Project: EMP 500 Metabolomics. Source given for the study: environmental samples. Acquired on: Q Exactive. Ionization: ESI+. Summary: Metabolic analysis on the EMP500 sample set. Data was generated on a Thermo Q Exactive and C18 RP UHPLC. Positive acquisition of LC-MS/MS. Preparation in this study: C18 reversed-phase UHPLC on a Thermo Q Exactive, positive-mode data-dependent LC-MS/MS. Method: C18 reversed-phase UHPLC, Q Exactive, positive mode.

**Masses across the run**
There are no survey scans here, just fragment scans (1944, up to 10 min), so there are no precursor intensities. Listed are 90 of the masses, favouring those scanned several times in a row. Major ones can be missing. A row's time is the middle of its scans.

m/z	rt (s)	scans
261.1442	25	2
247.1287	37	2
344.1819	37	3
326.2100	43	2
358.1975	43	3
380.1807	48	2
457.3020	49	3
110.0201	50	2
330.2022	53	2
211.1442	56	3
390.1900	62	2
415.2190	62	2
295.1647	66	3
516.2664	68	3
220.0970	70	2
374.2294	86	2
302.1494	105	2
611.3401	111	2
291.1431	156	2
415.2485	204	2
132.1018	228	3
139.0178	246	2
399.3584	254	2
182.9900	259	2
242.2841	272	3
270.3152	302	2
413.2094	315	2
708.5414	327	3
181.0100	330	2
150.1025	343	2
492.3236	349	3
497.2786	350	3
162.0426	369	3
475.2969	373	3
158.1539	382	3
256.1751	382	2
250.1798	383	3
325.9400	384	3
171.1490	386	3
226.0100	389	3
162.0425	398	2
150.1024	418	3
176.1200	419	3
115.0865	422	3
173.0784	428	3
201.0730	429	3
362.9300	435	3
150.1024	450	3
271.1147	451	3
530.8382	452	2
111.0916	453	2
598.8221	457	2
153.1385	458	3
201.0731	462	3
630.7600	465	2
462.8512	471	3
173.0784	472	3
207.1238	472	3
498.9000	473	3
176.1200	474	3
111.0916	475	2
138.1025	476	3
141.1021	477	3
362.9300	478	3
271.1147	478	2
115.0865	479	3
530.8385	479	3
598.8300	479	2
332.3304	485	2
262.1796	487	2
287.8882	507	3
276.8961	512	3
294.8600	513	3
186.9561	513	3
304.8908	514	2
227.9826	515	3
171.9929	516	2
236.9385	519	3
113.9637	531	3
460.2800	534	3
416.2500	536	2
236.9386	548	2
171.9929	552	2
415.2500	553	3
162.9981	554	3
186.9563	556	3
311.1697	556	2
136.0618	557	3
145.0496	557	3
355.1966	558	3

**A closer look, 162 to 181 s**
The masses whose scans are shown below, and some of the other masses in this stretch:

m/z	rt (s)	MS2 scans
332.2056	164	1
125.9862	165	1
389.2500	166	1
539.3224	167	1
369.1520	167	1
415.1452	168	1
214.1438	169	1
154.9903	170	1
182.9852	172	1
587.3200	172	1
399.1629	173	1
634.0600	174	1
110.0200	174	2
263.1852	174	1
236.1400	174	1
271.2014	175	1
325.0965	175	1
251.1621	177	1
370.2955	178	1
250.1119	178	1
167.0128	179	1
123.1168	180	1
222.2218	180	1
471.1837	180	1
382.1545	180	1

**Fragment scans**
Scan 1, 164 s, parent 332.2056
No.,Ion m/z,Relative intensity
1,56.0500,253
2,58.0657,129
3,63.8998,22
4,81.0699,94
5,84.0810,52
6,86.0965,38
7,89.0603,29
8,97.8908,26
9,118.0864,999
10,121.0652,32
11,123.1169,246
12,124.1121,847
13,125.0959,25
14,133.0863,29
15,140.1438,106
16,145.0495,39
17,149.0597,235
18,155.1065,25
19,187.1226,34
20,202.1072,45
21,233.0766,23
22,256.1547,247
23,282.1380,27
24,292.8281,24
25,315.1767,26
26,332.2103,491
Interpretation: Ion C16H30NO6+, likely [M+H]+ of C16H29NO6; structure open. Estimated probability 0.81.
Peak formulas, by exact mass: 56.0500: C3H6N+; 58.0657: C3H8N+; 81.0699: C6H9+; 84.0810: C5H10N+; 118.0864: C5H12NO2+; 123.1169: C9H15+; 124.1121: C8H14N+; 140.1438: C9H18N+; 149.0597: C9H9O2+; 202.1072: C9H16NO4+; 256.1547: C13H22NO4+; 332.2103: C16H30NO6+ precursor

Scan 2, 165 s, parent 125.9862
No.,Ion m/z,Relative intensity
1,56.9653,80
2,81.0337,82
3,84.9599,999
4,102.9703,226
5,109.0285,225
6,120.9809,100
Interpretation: Reads as calcium adduct ion (CaC3H4NO2+). Estimated probability 0.65.

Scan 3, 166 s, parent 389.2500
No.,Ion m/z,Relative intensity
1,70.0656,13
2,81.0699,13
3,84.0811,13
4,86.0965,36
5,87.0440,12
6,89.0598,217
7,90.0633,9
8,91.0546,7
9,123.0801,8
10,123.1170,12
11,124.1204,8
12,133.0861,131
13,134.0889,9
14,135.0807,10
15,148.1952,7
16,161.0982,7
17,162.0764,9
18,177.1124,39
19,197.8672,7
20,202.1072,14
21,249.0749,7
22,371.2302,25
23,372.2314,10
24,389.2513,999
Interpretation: Tentative composition C15H37N2O9+. Another ion of the same compound would help confirm this. Estimated probability 0.67.
Peak formulas, by exact mass: 70.0656: C4H8N+; 81.0699: C6H9+; 84.0811: C5H10N+; 86.0965: C5H12N+; 87.0440: C4H7O2+; 89.0598: C4H9O2+; 123.1170: C9H15+; 133.0861: C6H13O3+; 135.0807: C9H11O+; 162.0764: C6H12NO4+; 177.1124: C8H17O4+; 202.1072: C9H16NO4+; 389.2513: C15H37N2O9+ precursor

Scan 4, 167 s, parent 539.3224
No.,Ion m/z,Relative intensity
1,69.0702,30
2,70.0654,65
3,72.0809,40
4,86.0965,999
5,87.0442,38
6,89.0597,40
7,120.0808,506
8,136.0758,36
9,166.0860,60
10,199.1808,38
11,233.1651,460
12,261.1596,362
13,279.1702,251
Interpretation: The ion is C30H43N4O5+. Estimated probability 1.00.
Peak formulas, by exact mass: 70.0654: C4H8N+; 86.0965: C5H12N+; 120.0808: C8H10N+; 166.0860: C9H12NO2+; 233.1651: C14H21N2O+; 261.1596: C15H21N2O2+; 279.1702: C15H23N2O3+

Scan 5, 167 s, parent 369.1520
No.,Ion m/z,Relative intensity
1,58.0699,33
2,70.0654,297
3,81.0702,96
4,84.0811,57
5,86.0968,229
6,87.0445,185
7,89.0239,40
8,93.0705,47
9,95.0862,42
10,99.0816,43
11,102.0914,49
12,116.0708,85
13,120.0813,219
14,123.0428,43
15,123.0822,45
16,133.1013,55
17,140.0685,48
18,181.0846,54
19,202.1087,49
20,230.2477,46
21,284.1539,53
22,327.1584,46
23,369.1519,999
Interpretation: Low-mass fragments fit 133.1013 C10H13+, 120.0813 C8H10N+, 116.0708 C5H10NO2+, 102.0914 C5H12NO+, 95.0862 C7H11+, 93.0705 C7H9+, 89.0239 C3H5O3+, 87.0445 C4H7O2+, 86.0968 C5H12N+, 84.0811 C5H10N+, 81.0702 C6H9+, 70.0654 C4H8N+. Commonly read as 120.0813 (phenylalanine immonium), 86.0968 (leucine or isoleucine immonium), 84.0811 (lysine or pipecolate immonium), though other structures fit. No formula scored well. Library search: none.

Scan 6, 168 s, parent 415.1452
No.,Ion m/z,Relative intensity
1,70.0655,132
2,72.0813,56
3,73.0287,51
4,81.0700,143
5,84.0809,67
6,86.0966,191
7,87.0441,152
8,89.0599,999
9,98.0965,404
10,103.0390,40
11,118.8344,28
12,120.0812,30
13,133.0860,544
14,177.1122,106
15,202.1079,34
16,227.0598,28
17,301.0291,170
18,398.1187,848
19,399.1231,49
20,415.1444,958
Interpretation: Tentatively flecainide, O=C(NCC1CCCCN1)c1cc(OCC(F)(F)F)ccc1OCC(F)(F)F (C17H20F6N2O3, [M+H]+). Estimated probability 0.64.
Possible structures for C17H20F6N2O3 [M+H]+ (probability): flecainide, O=C(NCC1CCCCN1)c1cc(OCC(F)(F)F)ccc1OCC(F)(F)F: 0.64; none of these: 0.36
Peak formulas, by exact mass: 70.0655: C4H8N+; 72.0813: C4H10N+; 73.0287: C3H5O2+; 81.0700: C6H9+; 84.0809: C5H10N+; 86.0966: C5H12N+; 87.0441: C4H7O2+; 98.0965: C6H12N+; 301.0291: C11H7F6O3+; 398.1187: C17H18F6NO3+; 415.1444: C17H21F6N2O3+ precursor

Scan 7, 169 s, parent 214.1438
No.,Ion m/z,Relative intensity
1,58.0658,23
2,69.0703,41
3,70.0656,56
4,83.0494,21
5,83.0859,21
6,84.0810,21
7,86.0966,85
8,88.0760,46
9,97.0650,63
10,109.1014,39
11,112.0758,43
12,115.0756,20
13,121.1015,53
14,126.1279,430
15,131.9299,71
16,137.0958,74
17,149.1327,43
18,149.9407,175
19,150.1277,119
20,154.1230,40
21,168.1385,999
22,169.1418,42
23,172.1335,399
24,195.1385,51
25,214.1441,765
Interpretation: Ion C11H20NO3+, likely [M+H]+ of C11H19NO3; structure open. Estimated probability 0.95.
Possible structures for C11H19NO3 [M+H]+ (probability): 4-methyl-2-[[(Z)-4-oxopent-2-en-2-yl]amino]pentanoic acid, CC(=O)C=C(C)NC(CC(C)C)C(=O)O: 0.30; CCC(C)C(NC(C)=CC(C)=O)C(=O)O (in silico): 0.03; none of these: 0.67
Peak formulas, by exact mass: 69.0703: C5H9+; 70.0656: C4H8N+; 86.0966: C5H12N+; 88.0760: C4H10NO+; 97.0650: C6H9O+; 112.0758: C6H10NO+; 121.1015: C9H13+; 126.1279: C8H16N+; 137.0958: C9H13O+; 150.1277: C10H16N+; 168.1385: C10H18NO+; 172.1335: C9H18NO2+; 214.1441: C11H20NO3+ precursor

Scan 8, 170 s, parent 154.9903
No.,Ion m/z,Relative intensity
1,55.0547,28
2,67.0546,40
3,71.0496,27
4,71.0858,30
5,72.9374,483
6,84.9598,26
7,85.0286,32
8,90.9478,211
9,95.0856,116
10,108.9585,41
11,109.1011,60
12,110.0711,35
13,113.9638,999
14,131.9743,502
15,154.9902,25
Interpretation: Reads as inorganic or metal-containing ion. Estimated probability 0.80.

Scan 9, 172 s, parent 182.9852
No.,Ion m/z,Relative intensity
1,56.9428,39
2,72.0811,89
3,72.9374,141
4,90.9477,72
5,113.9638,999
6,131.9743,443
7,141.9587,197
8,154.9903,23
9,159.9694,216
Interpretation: Reads as inorganic or metal-containing ion. Estimated probability 0.80.

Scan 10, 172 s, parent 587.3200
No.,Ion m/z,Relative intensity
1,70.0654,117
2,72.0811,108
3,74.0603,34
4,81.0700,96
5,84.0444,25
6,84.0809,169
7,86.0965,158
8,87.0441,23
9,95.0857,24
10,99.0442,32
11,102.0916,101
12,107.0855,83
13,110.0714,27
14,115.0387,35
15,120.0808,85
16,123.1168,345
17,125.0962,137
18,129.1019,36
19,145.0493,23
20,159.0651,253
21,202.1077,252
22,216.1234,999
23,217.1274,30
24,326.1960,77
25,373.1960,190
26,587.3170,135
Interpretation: Low-mass fragments fit 125.0962 C8H13O+, 123.1168 C9H15+, 120.0808 C8H10N+, 107.0855 C8H11+, 102.0916 C5H12NO+, 86.0965 C5H12N+, 84.0809 C5H10N+, 81.0700 C6H9+, 72.0811 C4H10N+, 70.0654 C4H8N+. Commonly read as 86.0965 (leucine or isoleucine immonium), 84.0809 (lysine or pipecolate immonium), though other structures fit. No formula scored well. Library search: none.

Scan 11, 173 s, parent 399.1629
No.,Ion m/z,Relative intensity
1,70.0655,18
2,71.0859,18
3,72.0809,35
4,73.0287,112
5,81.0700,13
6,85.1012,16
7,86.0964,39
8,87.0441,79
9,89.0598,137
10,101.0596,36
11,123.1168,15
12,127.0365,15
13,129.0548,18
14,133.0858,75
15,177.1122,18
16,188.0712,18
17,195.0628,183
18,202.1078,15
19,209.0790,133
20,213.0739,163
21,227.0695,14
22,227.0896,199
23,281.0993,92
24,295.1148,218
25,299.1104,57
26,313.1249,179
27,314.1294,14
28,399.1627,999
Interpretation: Low-mass fragments fit 129.0548 C6H9O3+, 123.1168 C9H15+, 89.0598 C4H9O2+, 87.0441 C4H7O2+, 86.0964 C5H12N+, 85.1012 C6H13+, 81.0700 C6H9+, 73.0287 C3H5O2+, 72.0809 C4H10N+, 71.0859 C5H11+, 70.0655 C4H8N+. Commonly read as 89.0598 (polyethylene glycol unit), 86.0964 (leucine or isoleucine immonium), though other structures fit. No formula scored well. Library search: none.

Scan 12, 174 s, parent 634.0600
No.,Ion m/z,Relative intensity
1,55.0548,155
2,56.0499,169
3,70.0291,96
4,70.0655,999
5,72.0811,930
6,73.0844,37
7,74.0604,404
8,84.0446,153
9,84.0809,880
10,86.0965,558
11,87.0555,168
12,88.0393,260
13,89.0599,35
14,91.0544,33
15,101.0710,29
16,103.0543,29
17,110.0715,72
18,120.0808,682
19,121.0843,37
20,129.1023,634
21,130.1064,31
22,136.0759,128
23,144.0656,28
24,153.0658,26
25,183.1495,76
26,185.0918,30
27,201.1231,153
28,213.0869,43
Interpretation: Low-mass fragments fit 136.0759 C8H10NO+, 129.1023 C6H13N2O+, 120.0808 C8H10N+, 88.0393 C3H6NO2+, 87.0555 C3H7N2O+, 86.0965 C5H12N+, 84.0809 C5H10N+, 84.0446 C4H6NO+, 74.0604 C3H8NO+, 72.0811 C4H10N+, 70.0655 C4H8N+, 70.0291 C3H4NO+, 56.0499 C3H6N+, 55.0548 C4H7+. Commonly read as 120.0808 (phenylalanine immonium), 86.0965 (leucine or isoleucine immonium), 84.0809 (lysine or pipecolate immonium), though other structures fit. Formula candidates: C17H24N5O17S2+, score 0.10. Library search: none.

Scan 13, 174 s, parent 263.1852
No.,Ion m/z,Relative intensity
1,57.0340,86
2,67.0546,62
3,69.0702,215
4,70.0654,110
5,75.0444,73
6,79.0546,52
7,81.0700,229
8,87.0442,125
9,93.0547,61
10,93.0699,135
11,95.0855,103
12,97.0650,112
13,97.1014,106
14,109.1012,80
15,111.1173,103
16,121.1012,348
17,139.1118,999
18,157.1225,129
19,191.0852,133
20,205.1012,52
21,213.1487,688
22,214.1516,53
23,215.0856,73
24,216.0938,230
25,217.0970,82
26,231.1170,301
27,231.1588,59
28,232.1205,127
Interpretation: Low-mass fragments fit 157.1225 C9H17O2+, 111.1173 C8H15+, 97.1014 C7H13+, 93.0547 C3H9O3+, 87.0442 C4H7O2+, 79.0546 C6H7+, 75.0444 C3H7O2+, 70.0654 C4H8N+, 69.0702 C5H9+, 57.0340 C3H5O+. No formula scored well. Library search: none.

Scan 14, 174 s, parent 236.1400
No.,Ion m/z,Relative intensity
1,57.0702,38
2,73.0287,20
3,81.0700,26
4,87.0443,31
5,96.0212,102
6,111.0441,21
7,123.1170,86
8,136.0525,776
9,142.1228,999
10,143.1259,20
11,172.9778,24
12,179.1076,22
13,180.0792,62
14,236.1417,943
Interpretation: Low-mass fragments fit 142.1228 C8H16NO+, 123.1170 C9H15+. No formula scored well. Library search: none.

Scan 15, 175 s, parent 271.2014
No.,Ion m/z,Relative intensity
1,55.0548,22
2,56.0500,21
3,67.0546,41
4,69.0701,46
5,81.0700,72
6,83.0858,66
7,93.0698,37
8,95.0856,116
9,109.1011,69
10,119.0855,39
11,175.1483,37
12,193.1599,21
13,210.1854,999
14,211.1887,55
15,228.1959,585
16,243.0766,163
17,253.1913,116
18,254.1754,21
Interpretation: Ion C14H27N2O3+, likely [M+H]+ of C14H26N2O3; structure open. Estimated probability 0.93.
Peak formulas, by exact mass: 67.0546: C5H7+; 69.0701: C5H9+; 81.0700: C6H9+; 83.0858: C6H11+; 95.0856: C7H11+; 109.1011: C8H13+; 210.1854: C13H24NO+; 228.1959: C13H26NO2+; 253.1913: C14H25N2O2+

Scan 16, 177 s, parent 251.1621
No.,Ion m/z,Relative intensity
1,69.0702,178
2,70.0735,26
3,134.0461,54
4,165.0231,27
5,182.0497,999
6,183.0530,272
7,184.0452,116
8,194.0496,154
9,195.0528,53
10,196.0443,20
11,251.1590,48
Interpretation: Tentative composition C13H24NaO3+. This scan alone may not settle the call. Much of the strong signal is not assigned to this ion.

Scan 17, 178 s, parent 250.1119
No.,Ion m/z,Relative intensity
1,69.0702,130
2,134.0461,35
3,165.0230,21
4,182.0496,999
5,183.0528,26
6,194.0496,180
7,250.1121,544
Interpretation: The ion is C11H16N5S+. Estimated probability 1.00.
Peak formulas, by exact mass: 69.0702: C5H9+; 182.0496: C6H8N5S+; 194.0496: C7H8N5S+; 250.1121: C11H16N5S+ precursor

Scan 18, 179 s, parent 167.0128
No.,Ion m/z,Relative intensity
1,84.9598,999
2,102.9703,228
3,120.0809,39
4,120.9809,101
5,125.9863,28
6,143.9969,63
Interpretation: Reads as inorganic or metal-containing ion. Estimated probability 0.80.

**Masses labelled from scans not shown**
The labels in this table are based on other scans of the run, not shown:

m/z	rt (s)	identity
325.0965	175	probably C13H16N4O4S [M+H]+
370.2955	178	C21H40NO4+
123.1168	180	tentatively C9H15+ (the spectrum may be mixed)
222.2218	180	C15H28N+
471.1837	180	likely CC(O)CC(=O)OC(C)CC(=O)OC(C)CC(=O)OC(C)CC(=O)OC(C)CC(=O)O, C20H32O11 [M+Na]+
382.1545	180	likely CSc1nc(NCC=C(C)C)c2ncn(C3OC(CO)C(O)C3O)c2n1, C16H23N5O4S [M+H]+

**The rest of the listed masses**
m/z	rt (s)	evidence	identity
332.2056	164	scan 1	probably C16H29NO6 [M+H]+
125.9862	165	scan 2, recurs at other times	probably a calcium adduct ion (perhaps background, or a peak's tail)
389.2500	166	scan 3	tentatively C15H37N2O9+
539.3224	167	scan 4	C30H43N4O5+
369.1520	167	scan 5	unlabelled
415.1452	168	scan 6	tentatively flecainide, C17H20F6N2O3 [M+H]+
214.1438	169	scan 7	probably C11H19NO3 [M+H]+
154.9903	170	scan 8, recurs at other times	probably an inorganic or metal-containing ion (perhaps background, or a peak's tail)
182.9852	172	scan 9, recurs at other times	probably an inorganic or metal-containing ion (perhaps background, or a peak's tail)
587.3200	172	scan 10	unlabelled
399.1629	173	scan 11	unlabelled
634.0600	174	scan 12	unlabelled
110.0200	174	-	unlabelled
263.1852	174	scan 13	unlabelled
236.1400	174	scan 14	unlabelled
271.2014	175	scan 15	probably C14H26N2O3 [M+H]+
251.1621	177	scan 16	tentatively C13H24NaO3+ (the spectrum may be mixed)
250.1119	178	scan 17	C11H16N5S+
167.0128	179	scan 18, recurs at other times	probably an inorganic or metal-containing ion (perhaps background, or a peak's tail)